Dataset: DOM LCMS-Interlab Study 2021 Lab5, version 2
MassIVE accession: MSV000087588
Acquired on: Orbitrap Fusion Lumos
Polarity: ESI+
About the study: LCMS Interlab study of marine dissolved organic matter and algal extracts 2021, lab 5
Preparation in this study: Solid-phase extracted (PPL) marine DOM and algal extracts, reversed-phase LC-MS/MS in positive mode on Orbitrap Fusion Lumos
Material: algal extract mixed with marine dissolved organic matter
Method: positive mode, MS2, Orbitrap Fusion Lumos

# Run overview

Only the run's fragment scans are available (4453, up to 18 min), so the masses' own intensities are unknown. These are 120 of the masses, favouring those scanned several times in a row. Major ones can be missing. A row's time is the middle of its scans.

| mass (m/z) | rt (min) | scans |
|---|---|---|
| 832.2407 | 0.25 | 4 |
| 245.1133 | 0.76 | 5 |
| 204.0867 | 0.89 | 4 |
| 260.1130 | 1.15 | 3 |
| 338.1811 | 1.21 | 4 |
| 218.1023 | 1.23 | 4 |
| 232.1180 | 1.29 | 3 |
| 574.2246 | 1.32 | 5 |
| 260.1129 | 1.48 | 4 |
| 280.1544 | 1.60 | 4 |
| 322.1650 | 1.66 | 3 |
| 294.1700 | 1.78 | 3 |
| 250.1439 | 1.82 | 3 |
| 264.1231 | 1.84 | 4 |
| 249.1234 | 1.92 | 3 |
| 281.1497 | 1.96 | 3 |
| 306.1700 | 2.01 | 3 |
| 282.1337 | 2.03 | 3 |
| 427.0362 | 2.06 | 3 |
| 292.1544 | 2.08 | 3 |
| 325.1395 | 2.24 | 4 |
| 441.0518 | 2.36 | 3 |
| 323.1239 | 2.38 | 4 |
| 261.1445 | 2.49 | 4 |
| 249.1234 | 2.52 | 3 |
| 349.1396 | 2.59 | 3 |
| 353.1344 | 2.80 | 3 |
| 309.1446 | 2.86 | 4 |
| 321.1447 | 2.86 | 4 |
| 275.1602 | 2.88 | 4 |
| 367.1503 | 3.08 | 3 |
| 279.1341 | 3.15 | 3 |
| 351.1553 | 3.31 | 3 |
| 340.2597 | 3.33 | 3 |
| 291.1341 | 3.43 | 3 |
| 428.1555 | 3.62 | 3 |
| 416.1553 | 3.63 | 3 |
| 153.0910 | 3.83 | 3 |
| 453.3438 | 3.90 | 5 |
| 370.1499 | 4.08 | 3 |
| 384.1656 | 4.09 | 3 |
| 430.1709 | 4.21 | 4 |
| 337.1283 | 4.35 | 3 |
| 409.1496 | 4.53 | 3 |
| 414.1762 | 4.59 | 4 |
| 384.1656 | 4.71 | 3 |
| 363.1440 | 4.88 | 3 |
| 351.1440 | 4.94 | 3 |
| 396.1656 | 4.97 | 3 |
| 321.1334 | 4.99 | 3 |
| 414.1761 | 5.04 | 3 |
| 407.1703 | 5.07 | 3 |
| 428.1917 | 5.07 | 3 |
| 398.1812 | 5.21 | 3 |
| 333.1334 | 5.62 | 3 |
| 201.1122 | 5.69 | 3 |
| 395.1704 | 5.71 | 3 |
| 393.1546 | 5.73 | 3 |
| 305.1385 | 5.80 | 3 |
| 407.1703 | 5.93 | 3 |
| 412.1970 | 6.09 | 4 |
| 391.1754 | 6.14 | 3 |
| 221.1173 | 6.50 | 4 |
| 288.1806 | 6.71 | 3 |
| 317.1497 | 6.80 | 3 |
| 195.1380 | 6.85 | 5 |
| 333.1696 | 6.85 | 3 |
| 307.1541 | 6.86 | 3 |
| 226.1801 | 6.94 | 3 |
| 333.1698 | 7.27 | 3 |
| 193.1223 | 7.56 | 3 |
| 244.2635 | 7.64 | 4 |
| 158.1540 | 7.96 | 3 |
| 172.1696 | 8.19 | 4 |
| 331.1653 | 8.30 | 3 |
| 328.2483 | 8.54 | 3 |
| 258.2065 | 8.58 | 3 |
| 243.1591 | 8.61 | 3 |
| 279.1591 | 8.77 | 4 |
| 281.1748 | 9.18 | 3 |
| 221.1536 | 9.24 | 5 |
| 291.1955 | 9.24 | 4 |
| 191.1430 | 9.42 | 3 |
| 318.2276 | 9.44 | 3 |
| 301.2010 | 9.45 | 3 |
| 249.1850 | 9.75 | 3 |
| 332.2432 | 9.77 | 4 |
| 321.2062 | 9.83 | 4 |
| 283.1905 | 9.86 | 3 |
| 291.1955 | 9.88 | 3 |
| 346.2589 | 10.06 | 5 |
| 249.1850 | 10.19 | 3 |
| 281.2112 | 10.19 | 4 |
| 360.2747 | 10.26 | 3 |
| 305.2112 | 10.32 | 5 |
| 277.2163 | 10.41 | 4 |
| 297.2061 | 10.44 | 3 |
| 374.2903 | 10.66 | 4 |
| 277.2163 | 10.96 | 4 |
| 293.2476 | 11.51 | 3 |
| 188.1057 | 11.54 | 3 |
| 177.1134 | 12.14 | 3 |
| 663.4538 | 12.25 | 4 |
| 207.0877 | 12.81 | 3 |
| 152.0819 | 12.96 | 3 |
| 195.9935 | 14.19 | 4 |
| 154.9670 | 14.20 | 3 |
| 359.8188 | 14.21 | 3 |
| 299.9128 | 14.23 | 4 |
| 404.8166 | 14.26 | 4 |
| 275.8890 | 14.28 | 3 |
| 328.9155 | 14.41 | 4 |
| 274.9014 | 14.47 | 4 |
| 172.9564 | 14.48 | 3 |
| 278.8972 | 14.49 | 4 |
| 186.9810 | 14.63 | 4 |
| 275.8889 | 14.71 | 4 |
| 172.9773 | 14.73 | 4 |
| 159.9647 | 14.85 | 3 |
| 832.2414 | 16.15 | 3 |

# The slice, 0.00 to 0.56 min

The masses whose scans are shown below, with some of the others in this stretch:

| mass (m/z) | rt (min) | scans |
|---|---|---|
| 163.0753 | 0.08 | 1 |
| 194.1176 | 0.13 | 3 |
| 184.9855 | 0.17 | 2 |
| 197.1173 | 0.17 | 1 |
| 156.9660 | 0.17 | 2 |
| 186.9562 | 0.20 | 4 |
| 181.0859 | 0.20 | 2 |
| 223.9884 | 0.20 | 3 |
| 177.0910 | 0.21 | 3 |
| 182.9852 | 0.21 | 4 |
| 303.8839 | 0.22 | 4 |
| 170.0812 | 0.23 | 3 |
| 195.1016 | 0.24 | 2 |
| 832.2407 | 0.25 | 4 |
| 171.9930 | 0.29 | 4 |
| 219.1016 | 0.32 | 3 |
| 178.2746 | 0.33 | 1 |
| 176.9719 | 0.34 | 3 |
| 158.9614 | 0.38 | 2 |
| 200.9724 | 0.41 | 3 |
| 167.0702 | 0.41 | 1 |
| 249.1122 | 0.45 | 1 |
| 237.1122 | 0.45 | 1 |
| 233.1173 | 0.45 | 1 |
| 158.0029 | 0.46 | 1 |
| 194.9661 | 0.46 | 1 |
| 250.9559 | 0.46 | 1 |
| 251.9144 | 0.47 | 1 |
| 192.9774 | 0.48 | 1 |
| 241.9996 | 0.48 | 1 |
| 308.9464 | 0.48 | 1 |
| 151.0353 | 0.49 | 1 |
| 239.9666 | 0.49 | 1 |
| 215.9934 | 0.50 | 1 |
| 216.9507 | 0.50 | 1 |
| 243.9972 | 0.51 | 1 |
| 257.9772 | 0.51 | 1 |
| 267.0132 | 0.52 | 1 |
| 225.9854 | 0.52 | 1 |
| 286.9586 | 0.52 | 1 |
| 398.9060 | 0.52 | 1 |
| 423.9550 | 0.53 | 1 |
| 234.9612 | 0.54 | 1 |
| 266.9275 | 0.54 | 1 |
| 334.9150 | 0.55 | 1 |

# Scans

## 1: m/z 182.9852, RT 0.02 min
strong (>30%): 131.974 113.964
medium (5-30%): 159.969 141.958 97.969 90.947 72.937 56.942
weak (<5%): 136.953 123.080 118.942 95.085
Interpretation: Reads as inorganic or metal-containing ion. Estimated probability 0.80.

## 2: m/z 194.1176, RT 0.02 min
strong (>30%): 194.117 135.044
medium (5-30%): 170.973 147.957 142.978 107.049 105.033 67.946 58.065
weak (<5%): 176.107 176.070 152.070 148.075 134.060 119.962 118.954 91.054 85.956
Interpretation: C11H16NO2+; most likely C11H16NO2 as [M]+. No structure assigned. Estimated probability 0.81.
Chance of each structure for C11H16NO2 [M]+: 0.54 (4-carboxyphenyl)methyl-trimethylazanium, C[N+](C)(C)Cc1ccc(C(=O)O)cc1 | 0.06 (3-carboxyphenyl)methyl-trimethylazanium, C[N+](C)(C)Cc1cccc(C(=O)O)c1 | 0.40 something else
Peak assignments: 194.117: C11H16NO2+ precursor | 176.107: C11H14NO+ loss of H2O | 135.044: C8H7O2+ loss of C3H9N | 107.049: C7H7O+ loss of C4H9NO | 105.033: C7H5O+ loss of C4H11NO | 58.065: C3H8N+

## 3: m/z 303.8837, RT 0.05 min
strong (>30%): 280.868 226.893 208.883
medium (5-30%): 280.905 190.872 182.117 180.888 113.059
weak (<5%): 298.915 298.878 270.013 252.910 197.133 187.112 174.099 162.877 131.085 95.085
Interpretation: Reads as inorganic or metal-containing ion. Estimated probability 0.80.

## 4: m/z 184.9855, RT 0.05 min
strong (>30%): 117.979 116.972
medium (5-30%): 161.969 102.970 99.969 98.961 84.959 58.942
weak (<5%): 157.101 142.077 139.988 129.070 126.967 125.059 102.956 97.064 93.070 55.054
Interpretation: Reads as inorganic or metal-containing ion. Estimated probability 0.80.

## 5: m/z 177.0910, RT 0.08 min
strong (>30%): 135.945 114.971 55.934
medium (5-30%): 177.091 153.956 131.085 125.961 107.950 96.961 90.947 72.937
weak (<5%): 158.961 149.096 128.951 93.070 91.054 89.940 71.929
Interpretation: Composition C11H13O2+; not identified further. This ion alone may not settle the call. Much of the strong signal is not assigned to this ion.

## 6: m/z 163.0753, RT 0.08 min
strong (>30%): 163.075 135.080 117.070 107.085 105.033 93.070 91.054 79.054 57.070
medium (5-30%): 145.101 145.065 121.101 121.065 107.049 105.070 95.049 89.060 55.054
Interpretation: Composition C10H11O2+; not identified further. Estimated probability 1.00.
Peak assignments: 163.075: C10H11O2+ precursor | 145.065: C10H9O+ loss of H2O | 135.080: C9H11O+ loss of CO | 121.065: C8H9O+ loss of C2H2O | 117.070: C9H9+ loss of CH2O2 | 107.085: C8H11+ loss of C2O2 | 107.049: C7H7O+ loss of C3H4O | 105.070: C8H9+ loss of C2H2O2 | 105.033: C7H5O+ loss of C3H6O | 95.049: C6H7O+ loss of C4H4O | 93.070: C7H9+ loss of C3H2O2 | 91.054: C7H7+ loss of C3H4O2 | 79.054: C6H7+ loss of C4H4O2 | 55.054: C4H7+

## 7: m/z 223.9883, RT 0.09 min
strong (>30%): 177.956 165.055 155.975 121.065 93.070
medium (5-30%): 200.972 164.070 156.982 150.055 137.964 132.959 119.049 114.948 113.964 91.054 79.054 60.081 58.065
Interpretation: Reads as inorganic or metal-containing ion. Estimated probability 0.80.

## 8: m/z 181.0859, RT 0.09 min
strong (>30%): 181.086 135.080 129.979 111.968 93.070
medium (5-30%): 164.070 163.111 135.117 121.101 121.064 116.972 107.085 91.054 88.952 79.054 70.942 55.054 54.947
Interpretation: Best ion formula, uncertain: C10H13O3+. Estimated probability 0.77.
Peak assignments: 181.086: C10H13O3+ precursor | 135.080: C9H11O+ loss of CH2O2 | 121.064: C8H9O+ loss of C2H4O2 | 107.085: C8H11+ loss of C2H2O3 | 93.070: C7H9+ loss of C3H4O3 | 91.054: C7H7+ loss of C3H6O3 | 79.054: C6H7+ | 55.054: C4H7+

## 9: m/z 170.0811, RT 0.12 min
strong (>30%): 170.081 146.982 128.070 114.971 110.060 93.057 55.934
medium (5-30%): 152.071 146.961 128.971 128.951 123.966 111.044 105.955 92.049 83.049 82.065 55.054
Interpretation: Best ion formula, uncertain: C8H12NO3+. Estimated probability 0.76.
Peak assignments: 170.081: C8H12NO3+ precursor | 152.071: C8H10NO2+ loss of H2O | 128.070: C6H10NO2+ loss of C2H2O | 111.044: C6H7O2+ loss of C2H5NO | 110.060: C6H8NO+ loss of C2H4O2 | 93.057: C6H7N+• | 92.049: C6H6N+ loss of C2H6O3 | 83.049: C5H7O+ loss of C3H5NO2 | 82.065: C5H8N+ loss of C3H4O3 | 55.054: C4H7+

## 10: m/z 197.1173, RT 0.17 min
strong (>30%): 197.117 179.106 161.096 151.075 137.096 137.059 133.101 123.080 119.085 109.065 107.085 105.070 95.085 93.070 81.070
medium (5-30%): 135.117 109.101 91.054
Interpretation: Likely Loliolide, CC1(C)CC(O)CC2(C)OC(=O)C=C12 or a close isomer (C11H16O3, [M+H]+). Estimated probability 0.76. Likely class: Benzofurans.
Chance of each structure for C11H16O3 [M+H]+: 0.40 Loliolide, CC1(C)CC(O)CC2(C)OC(=O)C=C12 | 0.60 something else
Peak assignments: 197.117: C11H17O3+ precursor | 179.106: C11H15O2+ loss of H2O | 161.096: C11H13O+ loss of 2 H2O | 151.075: C9H11O2+ loss of C2H6O | 137.096: C9H13O+ loss of C2H4O2 | 137.059: C8H9O2+ loss of C3H8O | 135.117: C10H15+ loss of CH2O3 | 133.101: C10H13+ loss of CH2O2 + H2O | 123.080: C8H11O+ loss of C3H6O2 | 119.085: C9H11+ loss of C2H6O3 | 109.101: C8H13+ loss of C3H4O3 | 109.065: C7H9O+ loss of C4H8O2 | 107.085: C8H11+ loss of C3H6O3 | 105.070: C8H9+ loss of C3H8O3 | 95.085: C7H11+ | 93.070: C7H9+ | 91.054: C7H7+ | 81.070: C6H9+

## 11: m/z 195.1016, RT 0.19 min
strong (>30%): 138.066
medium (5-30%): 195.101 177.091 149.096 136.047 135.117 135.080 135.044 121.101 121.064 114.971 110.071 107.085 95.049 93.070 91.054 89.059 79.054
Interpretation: C11H15O3+; most likely C11H14O3 as [M+H]+. No structure assigned. Estimated probability 0.86.
Peak assignments: 195.101: C11H15O3+ precursor | 177.091: C11H13O2+ loss of H2O | 149.096: C10H13O+ loss of CH2O2 | 135.080: C9H11O+ loss of C2H4O2 | 135.044: C8H7O2+ loss of C3H8O | 121.101: C9H13+ loss of C2H2O3 | 121.064: C8H9O+ loss of C3H6O2 | 107.085: C8H11+ loss of C3H4O3 | 95.049: C6H7O+ | 93.070: C7H9+ | 91.054: C7H7+ | 79.054: C6H7+

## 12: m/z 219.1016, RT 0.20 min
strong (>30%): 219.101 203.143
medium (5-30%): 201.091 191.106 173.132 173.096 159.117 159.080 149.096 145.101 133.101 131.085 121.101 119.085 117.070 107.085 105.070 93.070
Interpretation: Composition C13H15O3+; not identified further. Estimated probability 1.00.
Peak assignments: 219.101: C13H15O3+ precursor | 201.091: C13H13O2+ loss of H2O | 191.106: C12H15O2+ loss of CO | 173.096: C12H13O+ loss of CH2O2 | 159.080: C11H11O+ loss of C2H4O2 | 149.096: C10H13O+ loss of C3H2O2 | 145.101: C11H13+ loss of C2H2O3 | 133.101: C10H13+ loss of C3H2O3 | 131.085: C10H11+ loss of C3H4O3 | 121.101: C9H13+ loss of C4H2O3 | 119.085: C9H11+ | 117.070: C9H9+ | 107.085: C8H11+ | 105.070: C8H9+ | 93.070: C7H9+

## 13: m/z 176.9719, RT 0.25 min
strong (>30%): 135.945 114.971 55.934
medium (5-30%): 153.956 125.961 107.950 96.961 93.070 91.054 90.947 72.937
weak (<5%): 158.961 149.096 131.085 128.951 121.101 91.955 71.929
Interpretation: Reads as inorganic or metal-containing ion. Estimated probability 0.80.

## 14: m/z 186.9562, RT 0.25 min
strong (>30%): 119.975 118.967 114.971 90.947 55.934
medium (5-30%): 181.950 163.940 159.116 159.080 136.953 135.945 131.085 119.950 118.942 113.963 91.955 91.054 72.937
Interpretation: Reads as inorganic or metal-containing ion. Estimated probability 0.80.

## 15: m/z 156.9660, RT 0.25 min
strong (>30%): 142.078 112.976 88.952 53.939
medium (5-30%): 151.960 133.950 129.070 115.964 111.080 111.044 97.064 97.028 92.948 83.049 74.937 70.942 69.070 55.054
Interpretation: Precursor loses CO2 to 112.976.

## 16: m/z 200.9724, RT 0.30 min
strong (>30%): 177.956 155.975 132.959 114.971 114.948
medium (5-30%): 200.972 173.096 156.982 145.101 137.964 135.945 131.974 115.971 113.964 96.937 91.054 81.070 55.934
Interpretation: Reads as inorganic or metal-containing ion. Estimated probability 0.80.

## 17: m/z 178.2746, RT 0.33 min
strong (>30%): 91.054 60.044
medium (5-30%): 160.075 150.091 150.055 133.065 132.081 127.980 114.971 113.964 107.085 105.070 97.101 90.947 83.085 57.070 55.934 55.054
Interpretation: Unknown.

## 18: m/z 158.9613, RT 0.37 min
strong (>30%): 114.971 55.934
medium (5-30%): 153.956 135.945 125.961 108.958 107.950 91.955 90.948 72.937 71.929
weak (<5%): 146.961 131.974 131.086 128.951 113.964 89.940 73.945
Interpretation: Reads as salt cluster ion. Estimated probability 0.80.

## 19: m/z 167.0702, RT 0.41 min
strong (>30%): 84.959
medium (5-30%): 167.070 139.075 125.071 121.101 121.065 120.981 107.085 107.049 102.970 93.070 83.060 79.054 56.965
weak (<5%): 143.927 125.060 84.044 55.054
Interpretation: C9H11O3+; most likely C9H10O3 as [M+H]+. No structure assigned. Much of the strong signal is not assigned to this ion.

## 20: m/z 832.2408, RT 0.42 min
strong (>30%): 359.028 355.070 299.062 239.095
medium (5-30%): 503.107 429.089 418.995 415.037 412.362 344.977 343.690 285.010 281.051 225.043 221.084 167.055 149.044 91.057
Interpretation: Reads as siloxane background ion. Estimated probability 0.95.

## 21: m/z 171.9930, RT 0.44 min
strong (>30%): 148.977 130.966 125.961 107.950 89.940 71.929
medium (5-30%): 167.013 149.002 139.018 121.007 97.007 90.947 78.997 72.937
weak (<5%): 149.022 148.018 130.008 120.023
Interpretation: Likely iron adduct ion: FeC4H8N2O2+. Estimated probability 0.90.

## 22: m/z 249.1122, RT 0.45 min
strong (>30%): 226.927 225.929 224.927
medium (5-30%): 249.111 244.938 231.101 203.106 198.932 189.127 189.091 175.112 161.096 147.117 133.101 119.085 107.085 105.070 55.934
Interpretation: Best ion formula, uncertain: C14H17O4+. Much of the strong signal is not assigned to this ion.

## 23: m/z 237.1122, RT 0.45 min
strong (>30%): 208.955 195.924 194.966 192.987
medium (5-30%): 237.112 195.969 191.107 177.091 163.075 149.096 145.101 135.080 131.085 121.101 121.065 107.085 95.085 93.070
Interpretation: Best ion formula, uncertain: C13H17O4+.

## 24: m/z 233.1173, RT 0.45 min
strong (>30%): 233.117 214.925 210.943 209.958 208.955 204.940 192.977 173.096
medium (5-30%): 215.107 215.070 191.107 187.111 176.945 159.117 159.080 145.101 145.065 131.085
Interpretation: Best ion formula, uncertain: C14H17O3+.

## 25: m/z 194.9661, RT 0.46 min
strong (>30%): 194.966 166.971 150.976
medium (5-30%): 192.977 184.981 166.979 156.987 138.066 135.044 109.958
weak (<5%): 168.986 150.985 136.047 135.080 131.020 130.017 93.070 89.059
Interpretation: Precursor loses CO to 166.971, CO2 to 150.976.

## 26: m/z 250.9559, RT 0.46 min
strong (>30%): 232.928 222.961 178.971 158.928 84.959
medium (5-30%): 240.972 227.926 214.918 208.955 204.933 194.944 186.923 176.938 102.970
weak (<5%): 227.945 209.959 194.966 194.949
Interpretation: Reads as inorganic or metal-containing ion. Estimated probability 0.80.

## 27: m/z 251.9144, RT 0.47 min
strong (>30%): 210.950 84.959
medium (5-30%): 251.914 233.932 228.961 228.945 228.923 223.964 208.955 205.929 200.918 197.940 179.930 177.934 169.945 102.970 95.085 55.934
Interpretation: Reads as inorganic or metal-containing ion. Estimated probability 0.80.

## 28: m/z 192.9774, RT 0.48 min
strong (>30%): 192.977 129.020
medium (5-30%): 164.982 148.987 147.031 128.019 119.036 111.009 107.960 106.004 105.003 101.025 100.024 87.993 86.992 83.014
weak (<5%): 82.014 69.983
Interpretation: Precursor loses CO to 164.982, CO2 to 148.987.

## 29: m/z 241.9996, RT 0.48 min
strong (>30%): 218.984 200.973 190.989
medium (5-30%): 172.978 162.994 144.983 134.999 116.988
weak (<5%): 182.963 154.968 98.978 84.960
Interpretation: Reads as inorganic or metal-containing ion. Estimated probability 0.80.

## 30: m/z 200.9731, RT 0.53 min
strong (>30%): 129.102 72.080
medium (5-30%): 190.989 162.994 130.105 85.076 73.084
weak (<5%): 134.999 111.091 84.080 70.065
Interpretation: Likely calcium adduct ion: CaC8H3NO3+. This scan alone may not settle the call. Estimated probability 0.87.

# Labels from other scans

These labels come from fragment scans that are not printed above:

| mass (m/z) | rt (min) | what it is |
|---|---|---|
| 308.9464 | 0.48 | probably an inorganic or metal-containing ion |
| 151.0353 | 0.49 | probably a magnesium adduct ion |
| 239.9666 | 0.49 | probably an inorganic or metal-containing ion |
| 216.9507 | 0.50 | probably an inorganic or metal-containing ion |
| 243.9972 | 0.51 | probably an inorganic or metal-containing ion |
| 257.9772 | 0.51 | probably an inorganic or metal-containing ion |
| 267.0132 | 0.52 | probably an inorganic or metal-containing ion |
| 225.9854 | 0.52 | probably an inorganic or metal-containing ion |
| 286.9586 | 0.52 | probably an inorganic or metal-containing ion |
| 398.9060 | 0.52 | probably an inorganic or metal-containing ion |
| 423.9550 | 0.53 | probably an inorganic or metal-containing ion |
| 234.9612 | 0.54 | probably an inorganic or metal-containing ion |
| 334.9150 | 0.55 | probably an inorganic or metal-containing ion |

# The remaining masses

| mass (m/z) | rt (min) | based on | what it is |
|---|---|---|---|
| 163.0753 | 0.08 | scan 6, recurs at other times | C10H11O2+ (perhaps background, or a peak's tail) |
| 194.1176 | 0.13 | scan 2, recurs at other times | probably C11H16NO2 [M]+ (perhaps background, or a peak's tail) |
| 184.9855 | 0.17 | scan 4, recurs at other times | probably an inorganic or metal-containing ion (perhaps background, or a peak's tail) |
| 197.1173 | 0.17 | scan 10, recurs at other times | likely Loliolide or an isomer, C11H16O3 [M+H]+ (perhaps background, or a peak's tail) |
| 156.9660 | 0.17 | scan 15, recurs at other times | unknown (perhaps background, or a peak's tail) |
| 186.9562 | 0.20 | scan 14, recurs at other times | probably an inorganic or metal-containing ion (perhaps background, or a peak's tail) |
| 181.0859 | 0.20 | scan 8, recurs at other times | tentatively C10H13O3+ (perhaps background, or a peak's tail) |
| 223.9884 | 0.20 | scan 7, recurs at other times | probably an inorganic or metal-containing ion (perhaps background, or a peak's tail) |
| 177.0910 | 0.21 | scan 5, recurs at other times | probably C11H13O2+ (the spectrum may be mixed) (perhaps background, or a peak's tail) |
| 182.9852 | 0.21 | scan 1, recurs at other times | probably an inorganic or metal-containing ion (perhaps background, or a peak's tail) |
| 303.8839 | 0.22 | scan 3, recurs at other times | probably an inorganic or metal-containing ion (perhaps background, or a peak's tail) |
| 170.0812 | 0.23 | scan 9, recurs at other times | tentatively C8H12NO3+ (perhaps background, or a peak's tail) |
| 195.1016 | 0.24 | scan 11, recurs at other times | probably C11H14O3 [M+H]+ (perhaps background, or a peak's tail) |
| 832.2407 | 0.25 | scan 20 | probably a siloxane background ion |
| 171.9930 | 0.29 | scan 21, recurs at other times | probably an iron adduct ion (perhaps background, or a peak's tail) |
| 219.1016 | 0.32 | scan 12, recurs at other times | C13H15O3+ (perhaps background, or a peak's tail) |
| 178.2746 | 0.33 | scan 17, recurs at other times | unknown (perhaps background, or a peak's tail) |
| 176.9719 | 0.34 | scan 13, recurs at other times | probably an inorganic or metal-containing ion (perhaps background, or a peak's tail) |
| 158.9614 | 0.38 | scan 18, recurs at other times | probably a salt cluster ion (perhaps background, or a peak's tail) |
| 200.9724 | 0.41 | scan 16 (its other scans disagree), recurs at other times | probably an inorganic or metal-containing ion (perhaps background, or a peak's tail) |
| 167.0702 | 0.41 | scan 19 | probably C9H10O3 [M+H]+ (the spectrum may be mixed) |
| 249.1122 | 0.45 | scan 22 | tentatively C14H17O4+ (the spectrum may be mixed) |
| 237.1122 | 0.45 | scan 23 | tentatively C13H17O4+ |
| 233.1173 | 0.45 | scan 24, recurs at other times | tentatively C14H17O3+ (perhaps background, or a peak's tail) |
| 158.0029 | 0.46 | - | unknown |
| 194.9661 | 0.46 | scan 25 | unknown |
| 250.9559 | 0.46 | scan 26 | probably an inorganic or metal-containing ion |
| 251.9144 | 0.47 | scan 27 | probably an inorganic or metal-containing ion |
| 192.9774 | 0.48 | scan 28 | unknown |
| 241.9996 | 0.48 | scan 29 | probably an inorganic or metal-containing ion |
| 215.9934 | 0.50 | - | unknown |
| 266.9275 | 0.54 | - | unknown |